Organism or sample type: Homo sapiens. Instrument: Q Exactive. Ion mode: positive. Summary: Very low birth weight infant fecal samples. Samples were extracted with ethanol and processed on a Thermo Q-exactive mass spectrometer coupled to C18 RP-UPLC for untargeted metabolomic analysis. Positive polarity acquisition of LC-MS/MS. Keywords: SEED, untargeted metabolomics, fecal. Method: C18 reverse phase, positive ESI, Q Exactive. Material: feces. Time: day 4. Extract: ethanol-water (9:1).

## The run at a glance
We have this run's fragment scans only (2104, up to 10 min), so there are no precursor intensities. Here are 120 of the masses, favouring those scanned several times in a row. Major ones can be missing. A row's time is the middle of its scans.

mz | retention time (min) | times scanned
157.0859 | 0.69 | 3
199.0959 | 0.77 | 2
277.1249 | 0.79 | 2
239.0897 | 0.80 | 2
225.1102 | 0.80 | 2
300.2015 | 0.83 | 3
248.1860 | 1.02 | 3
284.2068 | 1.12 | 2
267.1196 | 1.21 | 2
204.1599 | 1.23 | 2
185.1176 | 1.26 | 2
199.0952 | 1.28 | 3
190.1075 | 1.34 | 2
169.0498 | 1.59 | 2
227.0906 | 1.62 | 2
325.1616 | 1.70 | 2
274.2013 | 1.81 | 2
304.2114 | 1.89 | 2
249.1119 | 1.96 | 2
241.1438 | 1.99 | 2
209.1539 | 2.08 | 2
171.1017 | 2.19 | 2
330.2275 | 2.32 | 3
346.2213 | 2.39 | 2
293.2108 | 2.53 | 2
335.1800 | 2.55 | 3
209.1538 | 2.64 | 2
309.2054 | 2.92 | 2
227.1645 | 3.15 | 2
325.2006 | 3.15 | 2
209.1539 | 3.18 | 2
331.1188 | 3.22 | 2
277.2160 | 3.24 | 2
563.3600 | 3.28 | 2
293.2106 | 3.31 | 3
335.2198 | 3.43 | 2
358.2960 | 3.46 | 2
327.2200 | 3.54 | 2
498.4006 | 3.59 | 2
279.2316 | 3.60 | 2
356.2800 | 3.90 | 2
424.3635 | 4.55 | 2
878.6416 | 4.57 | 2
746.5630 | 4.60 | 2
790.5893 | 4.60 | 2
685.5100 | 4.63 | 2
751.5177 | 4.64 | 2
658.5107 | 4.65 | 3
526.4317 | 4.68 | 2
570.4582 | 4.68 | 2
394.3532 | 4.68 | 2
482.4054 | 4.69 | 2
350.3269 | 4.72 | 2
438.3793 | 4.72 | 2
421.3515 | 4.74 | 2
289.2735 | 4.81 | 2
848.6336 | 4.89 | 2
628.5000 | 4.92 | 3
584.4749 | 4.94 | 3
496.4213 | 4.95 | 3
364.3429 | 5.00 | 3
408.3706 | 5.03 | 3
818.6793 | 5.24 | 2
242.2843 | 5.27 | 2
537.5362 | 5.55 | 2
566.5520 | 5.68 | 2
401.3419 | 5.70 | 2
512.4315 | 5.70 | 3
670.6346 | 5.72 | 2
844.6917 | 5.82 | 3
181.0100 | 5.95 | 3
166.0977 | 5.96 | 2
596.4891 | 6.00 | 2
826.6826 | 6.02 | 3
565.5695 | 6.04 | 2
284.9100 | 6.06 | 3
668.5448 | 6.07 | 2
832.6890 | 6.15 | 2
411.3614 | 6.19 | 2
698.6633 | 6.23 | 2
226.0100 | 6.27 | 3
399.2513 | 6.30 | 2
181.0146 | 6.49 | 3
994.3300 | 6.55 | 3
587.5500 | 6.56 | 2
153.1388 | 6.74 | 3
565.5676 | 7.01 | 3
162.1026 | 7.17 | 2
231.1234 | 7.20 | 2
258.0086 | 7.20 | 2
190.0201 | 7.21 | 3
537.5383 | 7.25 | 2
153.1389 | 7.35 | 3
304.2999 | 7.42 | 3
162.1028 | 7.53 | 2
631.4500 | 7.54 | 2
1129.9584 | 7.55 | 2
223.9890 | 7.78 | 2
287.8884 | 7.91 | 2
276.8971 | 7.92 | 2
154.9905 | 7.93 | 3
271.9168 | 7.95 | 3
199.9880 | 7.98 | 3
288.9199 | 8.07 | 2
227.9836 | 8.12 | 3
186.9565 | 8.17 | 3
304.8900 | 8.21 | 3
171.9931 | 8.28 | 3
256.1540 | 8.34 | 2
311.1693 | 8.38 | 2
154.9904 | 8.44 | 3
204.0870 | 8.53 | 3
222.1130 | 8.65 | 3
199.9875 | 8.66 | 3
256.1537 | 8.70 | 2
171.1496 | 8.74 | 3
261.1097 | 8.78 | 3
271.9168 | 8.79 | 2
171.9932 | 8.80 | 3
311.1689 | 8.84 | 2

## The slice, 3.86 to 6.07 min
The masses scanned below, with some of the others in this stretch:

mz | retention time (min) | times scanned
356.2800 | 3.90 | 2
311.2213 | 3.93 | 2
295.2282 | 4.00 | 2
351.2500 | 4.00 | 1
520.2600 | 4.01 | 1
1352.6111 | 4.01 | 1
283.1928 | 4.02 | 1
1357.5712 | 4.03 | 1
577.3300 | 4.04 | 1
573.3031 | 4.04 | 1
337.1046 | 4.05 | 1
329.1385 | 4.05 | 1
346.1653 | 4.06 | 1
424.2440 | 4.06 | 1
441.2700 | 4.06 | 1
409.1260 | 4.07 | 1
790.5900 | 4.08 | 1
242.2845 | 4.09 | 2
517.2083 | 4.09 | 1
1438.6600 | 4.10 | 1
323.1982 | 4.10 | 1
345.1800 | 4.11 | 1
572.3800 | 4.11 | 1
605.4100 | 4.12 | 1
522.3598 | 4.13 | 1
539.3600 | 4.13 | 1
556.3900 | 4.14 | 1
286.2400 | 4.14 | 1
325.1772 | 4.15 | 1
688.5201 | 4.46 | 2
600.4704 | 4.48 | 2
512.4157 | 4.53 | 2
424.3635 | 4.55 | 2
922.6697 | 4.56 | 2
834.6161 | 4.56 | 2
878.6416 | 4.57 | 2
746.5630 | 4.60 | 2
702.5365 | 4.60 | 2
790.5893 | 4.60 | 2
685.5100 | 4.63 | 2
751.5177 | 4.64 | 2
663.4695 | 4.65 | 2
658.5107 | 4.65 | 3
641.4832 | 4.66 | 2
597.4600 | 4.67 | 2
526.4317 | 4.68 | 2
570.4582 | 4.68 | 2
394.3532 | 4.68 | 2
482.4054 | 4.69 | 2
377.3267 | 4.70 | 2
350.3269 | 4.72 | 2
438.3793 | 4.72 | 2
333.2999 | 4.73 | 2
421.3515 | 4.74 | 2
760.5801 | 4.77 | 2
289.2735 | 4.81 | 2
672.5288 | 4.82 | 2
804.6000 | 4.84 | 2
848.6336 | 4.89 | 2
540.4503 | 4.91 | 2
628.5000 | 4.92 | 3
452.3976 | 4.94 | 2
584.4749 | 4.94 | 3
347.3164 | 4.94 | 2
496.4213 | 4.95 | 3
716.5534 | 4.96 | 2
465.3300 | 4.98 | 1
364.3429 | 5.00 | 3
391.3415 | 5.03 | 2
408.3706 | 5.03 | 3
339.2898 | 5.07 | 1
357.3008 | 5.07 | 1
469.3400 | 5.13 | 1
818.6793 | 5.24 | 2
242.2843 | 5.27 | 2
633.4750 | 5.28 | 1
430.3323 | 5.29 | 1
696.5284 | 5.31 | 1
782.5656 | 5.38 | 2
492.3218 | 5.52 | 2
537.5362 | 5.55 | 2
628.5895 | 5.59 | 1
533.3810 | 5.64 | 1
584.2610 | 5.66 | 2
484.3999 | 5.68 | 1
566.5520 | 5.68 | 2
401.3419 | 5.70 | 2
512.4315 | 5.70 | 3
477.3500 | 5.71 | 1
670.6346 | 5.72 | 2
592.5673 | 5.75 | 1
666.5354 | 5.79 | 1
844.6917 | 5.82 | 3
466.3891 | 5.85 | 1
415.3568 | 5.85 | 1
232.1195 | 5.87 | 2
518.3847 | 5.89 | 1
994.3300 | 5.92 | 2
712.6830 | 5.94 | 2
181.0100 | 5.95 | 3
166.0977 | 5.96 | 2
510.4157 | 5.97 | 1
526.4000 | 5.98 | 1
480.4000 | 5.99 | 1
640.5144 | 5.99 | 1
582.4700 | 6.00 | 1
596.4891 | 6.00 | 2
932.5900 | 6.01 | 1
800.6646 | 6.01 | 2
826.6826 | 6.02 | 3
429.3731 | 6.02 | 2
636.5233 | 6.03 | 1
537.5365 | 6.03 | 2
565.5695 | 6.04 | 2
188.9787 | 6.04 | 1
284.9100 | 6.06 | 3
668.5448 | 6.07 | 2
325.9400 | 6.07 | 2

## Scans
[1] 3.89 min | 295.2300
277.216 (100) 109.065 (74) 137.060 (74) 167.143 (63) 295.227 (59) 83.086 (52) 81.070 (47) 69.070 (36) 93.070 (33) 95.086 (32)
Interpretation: Tentative composition C18H31O3+.
Annotated peaks:
  295.227 C18H31O3+ precursor
  277.216 C18H29O2+ (loss of H2O)
  167.143 C11H19O+
  137.060 C8H9O2+
  109.065 C7H9O+
  95.086 C7H11+
  93.070 C7H9+
  83.086 C6H11+
  81.070 C6H9+
  69.070 C5H9+

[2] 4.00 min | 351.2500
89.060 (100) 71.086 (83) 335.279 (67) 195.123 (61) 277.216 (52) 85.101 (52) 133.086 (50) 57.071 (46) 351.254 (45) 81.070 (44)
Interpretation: Tentative composition C21H35O4+.
Annotated peaks:
  351.254 C21H35O4+ precursor
  277.216 C18H29O2+ (loss of C3H6O2)
  85.101 C6H13+
  81.070 C6H9+
  71.086 C5H11+
  57.071 C4H9+

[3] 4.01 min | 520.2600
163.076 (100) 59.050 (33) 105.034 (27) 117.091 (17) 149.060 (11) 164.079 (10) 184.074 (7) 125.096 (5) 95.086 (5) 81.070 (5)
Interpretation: By mass alone: 95.086 C7H11+, 59.050 C3H7O+.

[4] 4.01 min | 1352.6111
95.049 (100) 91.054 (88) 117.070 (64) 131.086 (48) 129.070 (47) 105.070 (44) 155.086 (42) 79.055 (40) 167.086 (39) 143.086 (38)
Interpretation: By mass alone: 155.086 C12H11+, 143.086 C11H11+, 131.086 C10H11+, 129.070 C10H9+, 117.070 C9H9+, 105.070 C8H9+, 91.054 C7H7+, 79.055 C6H7+. Often a marker: 91.054 (benzyl or tropylium); isomers are possible.

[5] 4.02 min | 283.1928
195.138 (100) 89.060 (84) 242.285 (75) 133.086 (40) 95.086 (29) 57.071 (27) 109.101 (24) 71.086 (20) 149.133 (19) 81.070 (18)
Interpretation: C16H27O4+; most likely C16H26O4 as [M+H]+. No structure assigned.
Annotated peaks:
  195.138 C12H19O2+ (loss of C4H8O2)
  149.133 C11H17+
  109.101 C8H13+
  95.086 C7H11+
  81.070 C6H9+
  71.086 C5H11+
  57.071 C4H9+

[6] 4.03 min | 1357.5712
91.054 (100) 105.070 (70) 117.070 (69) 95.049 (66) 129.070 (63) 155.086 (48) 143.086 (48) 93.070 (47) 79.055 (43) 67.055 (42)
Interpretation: By mass alone: 155.086 C12H11+, 143.086 C11H11+, 129.070 C10H9+, 117.070 C9H9+, 105.070 C8H9+, 93.070 C7H9+, 91.054 C7H7+, 79.055 C6H7+, 67.055 C5H7+. Often a marker: 91.054 (benzyl or tropylium); isomers are possible.

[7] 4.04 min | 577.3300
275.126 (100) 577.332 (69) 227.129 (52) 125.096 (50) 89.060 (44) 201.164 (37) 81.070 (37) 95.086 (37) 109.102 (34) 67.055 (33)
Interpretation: By mass alone: 109.102 C8H13+, 95.086 C7H11+, 89.060 C4H9O2+, 81.070 C6H9+, 67.055 C5H7+. Often a marker: 89.060 (polyethylene glycol unit); isomers are possible.

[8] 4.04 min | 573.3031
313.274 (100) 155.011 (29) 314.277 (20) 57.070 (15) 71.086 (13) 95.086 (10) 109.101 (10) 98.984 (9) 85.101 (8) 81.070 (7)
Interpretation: Likely the lipid LPI 16:0 (C25H49O12P, [M+H]+).
Annotated peaks:
  313.274 C19H37O3+
  155.011 C3H8O5P+
  109.101 C8H13+
  98.984 H4O4P+
  95.086 C7H11+
  85.101 C6H13+
  81.070 C6H9+
  71.086 C5H11+
  57.070 C4H9+

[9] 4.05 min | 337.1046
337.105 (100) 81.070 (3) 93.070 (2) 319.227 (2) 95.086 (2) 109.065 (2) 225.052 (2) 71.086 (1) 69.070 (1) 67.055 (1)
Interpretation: C18H18NaO5+; most likely C18H18O5 as [M+Na]+. No structure assigned.
Annotated peaks:
  337.105 C18H18NaO5+ precursor
  225.052 C12H10NaO3+
  109.065 C7H9O+
  95.086 C7H11+
  93.070 C7H9+
  81.070 C6H9+
  71.086 C5H11+
  69.070 C5H9+
  67.055 C5H7+

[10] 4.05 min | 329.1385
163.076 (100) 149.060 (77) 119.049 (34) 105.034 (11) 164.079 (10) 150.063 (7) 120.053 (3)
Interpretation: [M+H]+ of C19H20O5; best candidate, uncertain: 2-(2-benzoyloxyethoxy)ethyl 4-methylbenzoate, Cc1ccc(C(=O)OCCOCCOC(=O)c2ccccc2)cc1. Likely class: Benzene and substituted derivatives.
Candidates for C19H20O5 [M+H]+, with the chance of each:
  2-(2-benzoyloxyethoxy)ethyl 4-methylbenzoate, Cc1ccc(C(=O)OCCOCCOC(=O)c2ccccc2)cc1: 62%
  something else: 38%
Annotated peaks:
  163.076 C10H11O2+
  149.060 C9H9O2+
  119.049 C8H7O+
  105.034 C7H5O+

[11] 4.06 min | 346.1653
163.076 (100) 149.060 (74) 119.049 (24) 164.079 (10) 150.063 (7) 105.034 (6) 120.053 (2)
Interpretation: Comes out with scan 10, and the two masses fit one molecule, C19H20O5, as [M+H]+ there and [M+NH4]+ here. [M+NH4]+ of C19H20O5; a weak lead is 2-(2-benzoyloxyethoxy)ethyl 4-methylbenzoate, Cc1ccc(C(=O)OCCOCCOC(=O)c2ccccc2)cc1 or something close to it. Likely class: Benzene and substituted derivatives.
Candidates for C19H20O5 [M+NH4]+, with the chance of each:
  2-(2-benzoyloxyethoxy)ethyl 4-methylbenzoate, Cc1ccc(C(=O)OCCOCCOC(=O)c2ccccc2)cc1: 39%
  Cc1cccc(C(=O)OCCOCCOC(=O)c2ccccc2)c1 (in silico): 4%
  something else: 57%
Annotated peaks:
  163.076 C10H11O2+
  149.060 C9H9O2+
  119.049 C8H7O+
  105.034 C7H5O+

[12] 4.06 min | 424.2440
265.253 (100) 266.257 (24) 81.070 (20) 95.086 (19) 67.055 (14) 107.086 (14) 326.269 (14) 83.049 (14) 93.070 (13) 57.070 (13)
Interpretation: Candidate ion formulas, none certain: C19H39NO7P+, score 0.20. By mass alone: 107.086 C8H11+, 95.086 C7H11+, 93.070 C7H9+, 81.070 C6H9+, 67.055 C5H7+, 57.070 C4H9+.

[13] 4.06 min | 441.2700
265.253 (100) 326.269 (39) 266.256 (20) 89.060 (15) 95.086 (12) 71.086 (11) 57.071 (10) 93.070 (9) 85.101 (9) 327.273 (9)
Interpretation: By mass alone: 95.086 C7H11+, 93.070 C7H9+, 89.060 C4H9O2+, 85.101 C6H13+, 71.086 C5H11+, 57.071 C4H9+.

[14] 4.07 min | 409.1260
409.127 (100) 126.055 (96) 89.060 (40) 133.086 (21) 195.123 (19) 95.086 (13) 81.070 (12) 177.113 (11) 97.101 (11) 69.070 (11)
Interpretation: C21H22NaO7+; most likely C21H22O7 as [M+Na]+. No structure assigned.

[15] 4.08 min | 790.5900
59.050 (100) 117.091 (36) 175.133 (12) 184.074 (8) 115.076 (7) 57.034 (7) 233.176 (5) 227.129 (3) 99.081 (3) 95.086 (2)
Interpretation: [M+NH4]+ of C39H80O14, probably CC(O)COC(C)COC(C)COC(C)COC(C)COC(C)COC(C)COC(C)COC(C)COC(C)COC(C)COC(C)COC(C)CO. Likely class: Organooxygen compounds.
Candidates for C39H80O14 [M+NH4]+, with the chance of each:
  CC(O)COC(C)COC(C)COC(C)COC(C)COC(C)COC(C)COC(C)COC(C)COC(C)COC(C)COC(C)COC(C)CO: 76%
  something else: 24%
Annotated peaks:
  233.176 C12H25O4+
  175.133 C9H19O3+
  117.091 C6H13O2+
  115.076 C6H11O2+
  59.050 C3H7O+
  57.034 C3H5O+

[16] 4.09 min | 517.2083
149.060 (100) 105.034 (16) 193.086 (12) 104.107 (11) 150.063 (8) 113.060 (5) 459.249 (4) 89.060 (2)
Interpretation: Tentative composition C27H33O10+. Likely class: Benzene and substituted derivatives.
Candidates for C27H32O10 [M+H]+, with the chance of each:
  O=C(CCCC(=O)OCCOCCOC(=O)c1ccccc1)OCCOCCOC(=O)c1ccccc1 (in silico): 15%
  CC(C)(C(=O)OCCOCCOC(=O)c1ccccc1)C(=O)OCCOCCOC(=O)c1ccccc1 (in silico): 3%
  something else: 82%
Annotated peaks:
  193.086 C11H13O3+
  149.060 C9H9O2+
  113.060 C6H9O2+
  105.034 C7H5O+

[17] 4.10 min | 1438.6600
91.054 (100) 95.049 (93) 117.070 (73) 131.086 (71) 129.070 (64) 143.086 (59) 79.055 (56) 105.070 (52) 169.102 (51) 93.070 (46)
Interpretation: By mass alone: 169.102 C13H13+, 143.086 C11H11+, 131.086 C10H11+, 129.070 C10H9+, 117.070 C9H9+, 105.070 C8H9+, 93.070 C7H9+, 91.054 C7H7+, 79.055 C6H7+. Often a marker: 91.054 (benzyl or tropylium); isomers are possible.

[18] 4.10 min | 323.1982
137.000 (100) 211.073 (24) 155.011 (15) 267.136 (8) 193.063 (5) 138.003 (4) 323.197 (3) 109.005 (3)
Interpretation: [M+H]+ of C15H31O5P, probably butyl 3-dibutoxyphosphorylpropanoate, CCCCOC(=O)CCP(=O)(OCCCC)OCCCC. Likely class: Organic phosphonic acids and derivatives.
Candidates for C15H31O5P [M+H]+, with the chance of each:
  butyl 3-dibutoxyphosphorylpropanoate, CCCCOC(=O)CCP(=O)(OCCCC)OCCCC: 73%
  something else: 27%
Annotated peaks:
  323.197 C15H32O5P+ precursor
  267.136 C11H24O5P+ (loss of C4H8)
  211.073 C7H16O5P+
  193.063 C7H14O4P+
  155.011 C3H8O5P+
  137.000 C3H6O4P+

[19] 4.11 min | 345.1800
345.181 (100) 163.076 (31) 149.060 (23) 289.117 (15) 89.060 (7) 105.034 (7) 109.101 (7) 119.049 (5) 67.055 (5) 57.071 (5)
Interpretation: Appears at about the same time as scan 18, and together they fit one molecule, C15H31O5P, as [M+H]+ there and [M+Na]+ here. [M+Na]+ of C15H31O5P; best candidate, uncertain: butyl 3-dibutoxyphosphorylpropanoate, CCCCOC(=O)CCP(=O)(OCCCC)OCCCC. Likely class: Organic phosphonic acids and derivatives. Another ion of the same compound would help confirm this.
Annotated peaks:
  345.181 C15H31NaO5P+ precursor
  289.117 C11H23NaO5P+ (loss of C4H8)
  163.076 C10H11O2+
  149.060 C9H9O2+
  119.049 C8H7O+
  109.101 C8H13+
  105.034 C7H5O+
  89.060 C4H9O2+
  67.055 C5H7+
  57.071 C4H9+

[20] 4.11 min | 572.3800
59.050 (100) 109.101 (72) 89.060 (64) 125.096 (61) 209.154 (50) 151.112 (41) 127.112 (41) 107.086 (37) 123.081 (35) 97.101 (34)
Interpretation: Candidate ion formulas, none certain: C30H54NO9+, score 0.43. By mass alone: 109.101 C8H13+, 107.086 C8H11+, 97.101 C7H13+, 89.060 C4H9O2+, 59.050 C3H7O+. Often a marker: 89.060 (polyethylene glycol unit); isomers are possible.

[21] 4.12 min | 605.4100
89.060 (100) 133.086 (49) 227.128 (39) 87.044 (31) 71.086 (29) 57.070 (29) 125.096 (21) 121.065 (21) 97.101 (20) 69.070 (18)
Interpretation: Candidate ion formulas, none certain: C32H61O8S+, score 0.25. By mass alone: 97.101 C7H13+, 89.060 C4H9O2+, 87.044 C4H7O2+, 71.086 C5H11+, 69.070 C5H9+, 57.070 C4H9+. Often a marker: 89.060 (polyethylene glycol unit); isomers are possible.

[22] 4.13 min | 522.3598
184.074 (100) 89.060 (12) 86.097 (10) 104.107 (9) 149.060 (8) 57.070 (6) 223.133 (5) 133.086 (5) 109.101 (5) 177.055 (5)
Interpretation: Tentative composition C26H53NO7P+. Likely class: Glycerophospholipids. A better scan would help confirm this.
Annotated peaks:
  223.133 C13H19O3+
  184.074 C5H15NO4P+
  177.055 C10H9O3+
  149.060 C9H9O2+
  109.101 C8H13+
  104.107 C5H14NO+
  86.097 C5H12N+
  57.070 C4H9+

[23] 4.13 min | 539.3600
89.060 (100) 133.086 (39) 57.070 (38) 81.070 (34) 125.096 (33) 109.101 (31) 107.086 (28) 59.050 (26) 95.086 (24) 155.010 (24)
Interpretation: Tentative composition C30H51O8+. A better scan would help confirm this.
Annotated peaks:
  125.096 C8H13O+
  109.101 C8H13+
  107.086 C8H11+
  95.086 C7H11+
  81.070 C6H9+
  59.050 C3H7O+
  57.070 C4H9+

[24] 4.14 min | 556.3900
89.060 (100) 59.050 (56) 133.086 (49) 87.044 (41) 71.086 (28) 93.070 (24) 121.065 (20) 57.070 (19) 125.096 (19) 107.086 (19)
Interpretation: By mass alone: 107.086 C8H11+, 93.070 C7H9+, 89.060 C4H9O2+, 87.044 C4H7O2+, 71.086 C5H11+, 59.050 C3H7O+, 57.070 C4H9+. Often a marker: 89.060 (polyethylene glycol unit); isomers are possible.

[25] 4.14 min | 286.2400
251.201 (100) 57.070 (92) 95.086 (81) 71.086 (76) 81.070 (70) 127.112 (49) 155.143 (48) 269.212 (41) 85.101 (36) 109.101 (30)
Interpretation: Tentative composition C16H32NO3+.
Annotated peaks:
  269.212 C16H29O3+ (loss of NH3)
  251.201 C16H27O2+ (loss of H2O + NH3)
  155.143 C10H19O+
  127.112 C8H15O+
  109.101 C8H13+
  95.086 C7H11+
  85.101 C6H13+
  81.070 C6H9+
  71.086 C5H11+
  57.070 C4H9+

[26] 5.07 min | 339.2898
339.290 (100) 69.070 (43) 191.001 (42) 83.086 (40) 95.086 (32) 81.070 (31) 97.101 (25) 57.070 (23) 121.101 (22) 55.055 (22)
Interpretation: Ion formula C21H39O3+; adduct and structure open. Likely class: Glycerolipids.
Annotated peaks:
  339.290 C21H39O3+ precursor
  121.101 C9H13+
  97.101 C7H13+
  95.086 C7H11+
  83.086 C6H11+
  81.070 C6H9+
  69.070 C5H9+
  57.070 C4H9+
  55.055 C4H7+

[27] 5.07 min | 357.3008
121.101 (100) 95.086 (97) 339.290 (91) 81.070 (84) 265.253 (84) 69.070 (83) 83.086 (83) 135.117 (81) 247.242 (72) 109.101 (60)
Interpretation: Lipid MG 18:1 (C21H40O4, [M+H]+); chains and positions are not fixed.
Annotated peaks:
  339.290 C21H39O3+ (loss of H2O)
  265.253 C18H33O+ (loss of C3H8O3)
  247.242 C18H31+
  135.117 C10H15+
  121.101 C9H13+
  109.101 C8H13+
  95.086 C7H11+
  83.086 C6H11+
  81.070 C6H9+
  69.070 C5H9+

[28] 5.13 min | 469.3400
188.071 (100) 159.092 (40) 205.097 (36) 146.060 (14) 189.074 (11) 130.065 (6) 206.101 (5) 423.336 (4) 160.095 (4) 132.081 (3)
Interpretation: C29H45N2O3+; most likely C29H44N2O3 as [M+H]+. No structure assigned. Likely class: Carboxylic acids and derivatives.
Annotated peaks:
  205.097 C11H13N2O2+
  188.071 C11H10NO2+
  159.092 C10H11N2+
  146.060 C9H8NO+
  130.065 C9H8N+

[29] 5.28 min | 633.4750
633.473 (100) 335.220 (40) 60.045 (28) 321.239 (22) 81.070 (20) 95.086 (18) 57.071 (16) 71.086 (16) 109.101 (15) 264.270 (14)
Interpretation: Tentative composition C36H66NaO7+. A better scan would help confirm this.
Annotated peaks:
  633.473 C36H66NaO7+ precursor
  335.220 C18H32NaO4+
  321.239 C18H34NaO3+
  109.101 C8H13+
  95.086 C7H11+
  81.070 C6H9+
  71.086 C5H11+
  57.071 C4H9+

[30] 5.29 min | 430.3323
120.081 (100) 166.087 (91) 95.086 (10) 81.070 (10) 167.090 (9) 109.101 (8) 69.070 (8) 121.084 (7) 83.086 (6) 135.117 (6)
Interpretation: C27H44NO3+; most likely C27H43NO3 as [M+H]+. No structure assigned. Likely class: Carboxylic acids and derivatives.
Annotated peaks:
  166.087 C9H12NO2+
  135.117 C10H15+
  120.081 C8H10N+
  109.101 C8H13+
  95.086 C7H11+
  83.086 C6H11+
  81.070 C6H9+
  69.070 C5H9+

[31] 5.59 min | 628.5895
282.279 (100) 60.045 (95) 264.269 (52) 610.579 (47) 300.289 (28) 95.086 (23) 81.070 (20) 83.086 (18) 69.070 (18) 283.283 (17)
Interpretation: Ion formula C38H78NO5+; adduct and structure open. Likely class: Sphingolipids.
Annotated peaks:
  610.579 C38H76NO4+ (loss of H2O)
  300.289 C18H38NO2+
  282.279 C18H36NO+
  264.269 C18H34N+
  95.086 C7H11+
  83.086 C6H11+
  81.070 C6H9+
  69.070 C5H9+
  60.045 C2H6NO+

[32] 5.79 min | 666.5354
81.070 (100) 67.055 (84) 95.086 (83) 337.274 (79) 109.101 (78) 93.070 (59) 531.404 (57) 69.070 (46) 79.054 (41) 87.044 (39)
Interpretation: By mass alone: 109.101 C8H13+, 95.086 C7H11+, 93.070 C7H9+, 87.044 C4H7O2+, 81.070 C6H9+, 79.054 C6H7+, 69.070 C5H9+, 67.055 C5H7+.

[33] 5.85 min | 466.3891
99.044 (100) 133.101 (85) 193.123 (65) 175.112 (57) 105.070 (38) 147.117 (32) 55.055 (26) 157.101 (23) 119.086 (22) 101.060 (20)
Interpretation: C28H52NO4+; most likely C28H48O4 as [M+NH4]+. No structure assigned.
Annotated peaks:
  193.123 C12H17O2+
  175.112 C12H15O+
  157.101 C12H13+
  147.117 C11H15+
  133.101 C10H13+
  119.086 C9H11+
  105.070 C8H9+
  101.060 C5H9O2+
  99.044 C5H7O2+
  55.055 C4H7+

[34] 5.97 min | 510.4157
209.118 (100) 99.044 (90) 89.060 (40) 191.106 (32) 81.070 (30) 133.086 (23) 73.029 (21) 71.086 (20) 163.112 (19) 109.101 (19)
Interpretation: By mass alone: 109.101 C8H13+, 89.060 C4H9O2+, 81.070 C6H9+, 73.029 C3H5O2+, 71.086 C5H11+. Often a marker: 89.060 (polyethylene glycol unit); isomers are possible.

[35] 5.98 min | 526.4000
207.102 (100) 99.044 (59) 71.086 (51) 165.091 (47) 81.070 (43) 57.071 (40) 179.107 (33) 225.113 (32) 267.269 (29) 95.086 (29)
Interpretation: By mass alone: 95.086 C7H11+, 81.070 C6H9+, 71.086 C5H11+, 57.071 C4H9+.

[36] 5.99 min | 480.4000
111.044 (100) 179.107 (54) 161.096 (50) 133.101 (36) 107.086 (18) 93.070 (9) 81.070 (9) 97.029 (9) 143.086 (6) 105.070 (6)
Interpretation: By mass alone: 143.086 C11H11+, 133.101 C10H13+, 107.086 C8H11+, 105.070 C8H9+, 93.070 C7H9+, 81.070 C6H9+.

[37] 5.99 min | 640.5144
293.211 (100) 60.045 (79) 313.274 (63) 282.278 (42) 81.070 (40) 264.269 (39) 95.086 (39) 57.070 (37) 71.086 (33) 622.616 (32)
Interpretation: Tentative composition C37H70NO7+. A better scan would help confirm this.
Annotated peaks:
  313.274 C19H37O3+
  293.211 C18H29O3+
  282.278 C18H36NO+
  264.269 C18H34N+
  95.086 C7H11+
  81.070 C6H9+
  71.086 C5H11+
  57.070 C4H9+

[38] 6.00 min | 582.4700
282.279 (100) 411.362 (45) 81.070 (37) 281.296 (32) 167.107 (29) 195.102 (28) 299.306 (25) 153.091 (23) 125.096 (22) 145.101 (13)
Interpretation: By mass alone: 145.101 C11H13+, 81.070 C6H9+.

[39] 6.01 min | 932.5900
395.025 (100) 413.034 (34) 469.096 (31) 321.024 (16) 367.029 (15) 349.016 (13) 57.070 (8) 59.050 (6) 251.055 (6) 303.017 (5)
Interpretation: By mass alone: 59.050 C3H7O+, 57.070 C4H9+.

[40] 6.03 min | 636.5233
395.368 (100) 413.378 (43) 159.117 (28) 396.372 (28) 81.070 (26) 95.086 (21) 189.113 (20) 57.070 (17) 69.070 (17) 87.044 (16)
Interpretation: Tentative composition C38H70NO6+.
Annotated peaks:
  413.378 C29H49O+
  189.113 C9H17O4+
  159.117 C12H15+
  95.086 C7H11+
  87.044 C4H7O2+
  81.070 C6H9+
  69.070 C5H9+
  57.070 C4H9+

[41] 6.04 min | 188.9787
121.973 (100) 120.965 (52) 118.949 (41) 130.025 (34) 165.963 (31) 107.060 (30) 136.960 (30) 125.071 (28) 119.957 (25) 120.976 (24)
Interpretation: Likely inorganic or metal-containing ion.

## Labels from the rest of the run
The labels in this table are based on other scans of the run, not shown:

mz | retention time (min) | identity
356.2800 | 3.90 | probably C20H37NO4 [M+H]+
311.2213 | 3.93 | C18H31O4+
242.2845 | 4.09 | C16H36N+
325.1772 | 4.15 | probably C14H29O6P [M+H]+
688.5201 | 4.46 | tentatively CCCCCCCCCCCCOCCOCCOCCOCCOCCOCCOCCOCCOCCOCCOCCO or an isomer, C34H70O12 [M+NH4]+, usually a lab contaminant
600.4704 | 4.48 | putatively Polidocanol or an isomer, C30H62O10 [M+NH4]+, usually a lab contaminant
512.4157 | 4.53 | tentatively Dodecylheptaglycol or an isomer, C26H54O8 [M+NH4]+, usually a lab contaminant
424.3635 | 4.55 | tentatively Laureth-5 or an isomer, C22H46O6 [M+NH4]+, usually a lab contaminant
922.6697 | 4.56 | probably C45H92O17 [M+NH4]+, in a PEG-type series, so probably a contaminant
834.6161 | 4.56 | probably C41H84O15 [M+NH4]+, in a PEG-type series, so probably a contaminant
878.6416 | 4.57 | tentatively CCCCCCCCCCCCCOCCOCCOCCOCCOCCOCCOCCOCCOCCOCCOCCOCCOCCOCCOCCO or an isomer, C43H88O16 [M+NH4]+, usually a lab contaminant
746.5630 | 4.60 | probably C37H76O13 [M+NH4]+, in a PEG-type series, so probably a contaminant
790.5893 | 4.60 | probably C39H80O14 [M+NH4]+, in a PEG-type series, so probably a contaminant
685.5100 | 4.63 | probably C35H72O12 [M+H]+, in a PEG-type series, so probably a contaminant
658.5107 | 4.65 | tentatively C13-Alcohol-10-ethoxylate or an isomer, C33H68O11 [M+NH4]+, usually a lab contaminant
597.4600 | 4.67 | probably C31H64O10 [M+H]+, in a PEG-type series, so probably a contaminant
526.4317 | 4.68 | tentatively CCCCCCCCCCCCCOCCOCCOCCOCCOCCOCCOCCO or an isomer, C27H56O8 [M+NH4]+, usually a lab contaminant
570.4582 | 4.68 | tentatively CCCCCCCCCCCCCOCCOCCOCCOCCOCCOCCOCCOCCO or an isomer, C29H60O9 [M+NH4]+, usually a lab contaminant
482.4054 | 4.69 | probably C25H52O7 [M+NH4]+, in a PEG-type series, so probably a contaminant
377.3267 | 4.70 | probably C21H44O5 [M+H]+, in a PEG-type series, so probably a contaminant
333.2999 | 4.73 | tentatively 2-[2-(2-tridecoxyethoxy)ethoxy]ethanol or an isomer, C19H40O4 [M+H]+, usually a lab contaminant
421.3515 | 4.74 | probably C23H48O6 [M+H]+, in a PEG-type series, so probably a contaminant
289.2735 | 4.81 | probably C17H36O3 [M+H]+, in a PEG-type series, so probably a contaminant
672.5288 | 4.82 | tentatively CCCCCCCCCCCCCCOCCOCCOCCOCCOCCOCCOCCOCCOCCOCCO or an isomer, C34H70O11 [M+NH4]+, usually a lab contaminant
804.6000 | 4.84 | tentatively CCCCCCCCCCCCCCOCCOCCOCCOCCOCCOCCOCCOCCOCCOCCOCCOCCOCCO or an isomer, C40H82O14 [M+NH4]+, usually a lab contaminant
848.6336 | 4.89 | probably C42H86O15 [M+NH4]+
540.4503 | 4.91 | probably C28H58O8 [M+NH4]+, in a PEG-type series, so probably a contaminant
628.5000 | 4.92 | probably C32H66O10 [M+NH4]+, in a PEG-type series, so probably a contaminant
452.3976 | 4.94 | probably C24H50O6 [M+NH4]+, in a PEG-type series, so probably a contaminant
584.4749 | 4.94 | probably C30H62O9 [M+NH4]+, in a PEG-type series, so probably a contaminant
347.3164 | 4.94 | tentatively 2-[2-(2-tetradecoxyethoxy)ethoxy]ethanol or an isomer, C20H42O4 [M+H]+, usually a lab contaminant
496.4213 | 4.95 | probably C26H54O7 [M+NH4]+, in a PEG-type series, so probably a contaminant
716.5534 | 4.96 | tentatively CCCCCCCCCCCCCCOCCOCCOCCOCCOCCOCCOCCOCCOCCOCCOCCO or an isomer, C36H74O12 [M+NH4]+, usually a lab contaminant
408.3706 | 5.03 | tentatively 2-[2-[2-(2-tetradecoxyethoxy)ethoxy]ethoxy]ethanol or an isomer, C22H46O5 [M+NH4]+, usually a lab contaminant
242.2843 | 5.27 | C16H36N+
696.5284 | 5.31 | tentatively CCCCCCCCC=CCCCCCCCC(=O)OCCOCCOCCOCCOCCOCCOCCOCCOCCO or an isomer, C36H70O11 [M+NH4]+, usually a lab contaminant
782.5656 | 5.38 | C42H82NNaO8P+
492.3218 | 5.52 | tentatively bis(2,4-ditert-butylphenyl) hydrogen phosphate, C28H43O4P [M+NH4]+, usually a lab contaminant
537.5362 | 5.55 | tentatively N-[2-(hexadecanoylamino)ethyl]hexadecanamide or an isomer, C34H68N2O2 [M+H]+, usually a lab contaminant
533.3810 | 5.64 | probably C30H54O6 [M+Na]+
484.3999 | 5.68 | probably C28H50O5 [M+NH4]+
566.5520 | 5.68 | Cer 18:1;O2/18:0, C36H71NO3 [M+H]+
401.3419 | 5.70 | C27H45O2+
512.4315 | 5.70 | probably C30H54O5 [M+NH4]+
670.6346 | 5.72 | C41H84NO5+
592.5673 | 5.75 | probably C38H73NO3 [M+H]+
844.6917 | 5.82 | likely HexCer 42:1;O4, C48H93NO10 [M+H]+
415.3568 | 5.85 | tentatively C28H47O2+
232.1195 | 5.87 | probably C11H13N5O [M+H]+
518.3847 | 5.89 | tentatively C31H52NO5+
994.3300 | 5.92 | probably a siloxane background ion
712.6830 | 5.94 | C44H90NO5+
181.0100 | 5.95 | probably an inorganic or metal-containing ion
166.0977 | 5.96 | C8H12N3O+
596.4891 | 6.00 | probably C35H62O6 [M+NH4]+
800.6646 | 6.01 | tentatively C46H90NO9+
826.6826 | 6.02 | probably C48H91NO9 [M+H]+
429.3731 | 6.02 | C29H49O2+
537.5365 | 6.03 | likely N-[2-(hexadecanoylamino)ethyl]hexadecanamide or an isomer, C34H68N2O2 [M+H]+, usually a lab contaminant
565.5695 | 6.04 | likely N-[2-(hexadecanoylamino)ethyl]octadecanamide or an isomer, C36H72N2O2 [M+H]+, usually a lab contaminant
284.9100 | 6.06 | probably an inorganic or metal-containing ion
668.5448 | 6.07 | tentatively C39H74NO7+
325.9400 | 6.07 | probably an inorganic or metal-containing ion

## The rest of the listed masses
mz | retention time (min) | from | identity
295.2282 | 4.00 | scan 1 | tentatively C18H31O3+
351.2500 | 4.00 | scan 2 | tentatively C21H35O4+
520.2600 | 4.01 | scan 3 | not assigned
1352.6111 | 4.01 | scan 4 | not assigned
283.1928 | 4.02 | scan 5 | probably C16H26O4 [M+H]+
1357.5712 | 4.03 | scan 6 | not assigned
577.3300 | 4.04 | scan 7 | not assigned
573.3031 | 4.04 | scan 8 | likely LPI 16:0, C25H49O12P [M+H]+
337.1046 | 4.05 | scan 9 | probably C18H18O5 [M+Na]+
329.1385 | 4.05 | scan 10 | tentatively 2-(2-benzoyloxyethoxy)ethyl 4-methylbenzoate, C19H20O5 [M+H]+, usually a lab contaminant
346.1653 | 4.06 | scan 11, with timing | probably [M+NH4]+ of the molecule that gives 329.1385 (tentatively 2-(2-benzoyloxyethoxy)ethyl 4-methylbenzoate), usually a lab contaminant
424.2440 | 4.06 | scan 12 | not assigned
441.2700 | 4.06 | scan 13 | not assigned
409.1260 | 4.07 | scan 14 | probably C21H22O7 [M+Na]+
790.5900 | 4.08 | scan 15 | likely CC(O)COC(C)COC(C)COC(C)COC(C)COC(C)COC(C)COC(C)COC(C)COC(C)COC(C)COC(C)COC(C)CO, C39H80O14 [M+NH4]+, usually a lab contaminant
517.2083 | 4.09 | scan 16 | tentatively C27H33O10+
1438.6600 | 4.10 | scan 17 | not assigned
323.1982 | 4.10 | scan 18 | likely butyl 3-dibutoxyphosphorylpropanoate, C15H31O5P [M+H]+, usually a lab contaminant
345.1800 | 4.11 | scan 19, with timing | probably [M+Na]+ of the molecule that gives 323.1982 (likely butyl 3-dibutoxyphosphorylpropanoate), usually a lab contaminant
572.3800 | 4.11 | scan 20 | not assigned
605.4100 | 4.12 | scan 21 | not assigned
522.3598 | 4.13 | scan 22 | tentatively C26H53NO7P+
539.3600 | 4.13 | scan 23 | tentatively C30H51O8+
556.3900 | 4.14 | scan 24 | not assigned
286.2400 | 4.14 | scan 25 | tentatively C16H32NO3+
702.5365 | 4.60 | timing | probably [M+NH4]+ of the molecule that gives 685.5100 (C35H72O12), in a PEG-type series, so probably a contaminant
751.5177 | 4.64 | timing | probably [M+Na]+ of the molecule that gives 746.5630 (C37H76O13), in a PEG-type series, so probably a contaminant
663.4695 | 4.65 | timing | probably [M+Na]+ of the molecule that gives 658.5107 (tentatively C13-Alcohol-10-ethoxylate or an isomer), usually a lab contaminant
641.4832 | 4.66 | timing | probably [M+H]+ of the molecule that gives 658.5107 (tentatively C13-Alcohol-10-ethoxylate or an isomer), usually a lab contaminant
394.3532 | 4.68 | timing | probably [M+NH4]+ of the molecule that gives 377.3267 (C21H44O5), in a PEG-type series, so probably a contaminant
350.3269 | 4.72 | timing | probably [M+NH4]+ of the molecule that gives 333.2999 (tentatively 2-[2-(2-tridecoxyethoxy)ethoxy]ethanol or an isomer), usually a lab contaminant
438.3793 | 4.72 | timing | probably [M+NH4]+ of the molecule that gives 421.3515 (C23H48O6), in a PEG-type series, so probably a contaminant
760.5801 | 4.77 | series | likely a PEG-type polymer or detergent, in a series with steps of C2H4O
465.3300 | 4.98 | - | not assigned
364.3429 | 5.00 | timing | probably [M+NH4]+ of the molecule that gives 347.3164 (tentatively 2-[2-(2-tetradecoxyethoxy)ethoxy]ethanol or an isomer), usually a lab contaminant
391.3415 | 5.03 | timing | probably [M+H]+ of the molecule that gives 408.3706 (C22H46O5), usually a lab contaminant
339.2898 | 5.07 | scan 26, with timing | probably [M+H-H2O]+ of the molecule that gives 357.3008 (MG 18:1)
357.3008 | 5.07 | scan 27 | MG 18:1, C21H40O4 [M+H]+
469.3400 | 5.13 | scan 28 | probably C29H44N2O3 [M+H]+
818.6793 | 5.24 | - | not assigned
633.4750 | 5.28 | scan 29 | tentatively C36H66NaO7+
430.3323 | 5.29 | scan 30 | probably C27H43NO3 [M+H]+
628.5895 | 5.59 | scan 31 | C38H78NO5+
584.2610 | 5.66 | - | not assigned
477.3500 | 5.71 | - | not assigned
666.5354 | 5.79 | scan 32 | not assigned
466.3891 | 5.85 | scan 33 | probably C28H48O4 [M+NH4]+
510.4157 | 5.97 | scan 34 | not assigned
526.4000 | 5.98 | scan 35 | not assigned
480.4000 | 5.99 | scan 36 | not assigned
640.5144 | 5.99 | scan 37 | tentatively C37H70NO7+
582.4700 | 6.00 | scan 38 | not assigned
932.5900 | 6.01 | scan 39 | not assigned
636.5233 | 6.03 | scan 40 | tentatively C38H70NO6+
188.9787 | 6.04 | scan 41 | probably an inorganic or metal-containing ion

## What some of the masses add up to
- At 4.05 min, 2 masses probably come from one molecule, tentatively 2-(2-benzoyloxyethoxy)ethyl 4-methylbenzoate (C19H20O5), usually a lab contaminant: 329.1385 [M+H]+ and 346.1653 [M+NH4]+.
- At 4.10 min, 2 masses probably come from one molecule, likely butyl 3-dibutoxyphosphorylpropanoate (C15H31O5P), usually a lab contaminant: 323.1982 [M+H]+ and 345.1800 [M+Na]+.
- At 4.60 min, 2 masses probably come from one molecule, C37H76O13, in a PEG-type series, so probably a contaminant: 746.5630 [M+NH4]+ and 751.5177 [M+Na]+.
- At 4.63 min, 2 masses probably come from one molecule, C35H72O12, in a PEG-type series, so probably a contaminant: 685.5100 [M+H]+ and 702.5365 [M+NH4]+.
- At 4.65 min, 3 masses probably come from one molecule, tentatively C13-Alcohol-10-ethoxylate or an isomer (C33H68O11), usually a lab contaminant: 658.5107 [M+NH4]+, 641.4832 [M+H]+ and 663.4695 [M+Na]+.
- At 4.70 min, 2 masses probably come from one molecule, C21H44O5, in a PEG-type series, so probably a contaminant: 377.3267 [M+H]+ and 394.3532 [M+NH4]+.
- At 4.73 min, 2 masses probably come from one molecule, tentatively 2-[2-(2-tridecoxyethoxy)ethoxy]ethanol or an isomer (C19H40O4), usually a lab contaminant: 333.2999 [M+H]+ and 350.3269 [M+NH4]+.
- At 4.74 min, 2 masses probably come from one molecule, C23H48O6, in a PEG-type series, so probably a contaminant: 421.3515 [M+H]+ and 438.3793 [M+NH4]+.
- At 4.94 min, 2 masses probably come from one molecule, tentatively 2-[2-(2-tetradecoxyethoxy)ethoxy]ethanol or an isomer (C20H42O4), usually a lab contaminant: 347.3164 [M+H]+ and 364.3429 [M+NH4]+.
- At 5.03 min, 2 masses probably come from one molecule, tentatively 2-[2-[2-(2-tetradecoxyethoxy)ethoxy]ethoxy]ethanol or an isomer (C22H46O5), usually a lab contaminant: 408.3706 [M+NH4]+ and 391.3415 [M+H]+.
- At 5.07 min, 2 masses probably come from one molecule, MG 18:1 (C21H40O4): 357.3008 [M+H]+ and 339.2898 [M+H-H2O]+.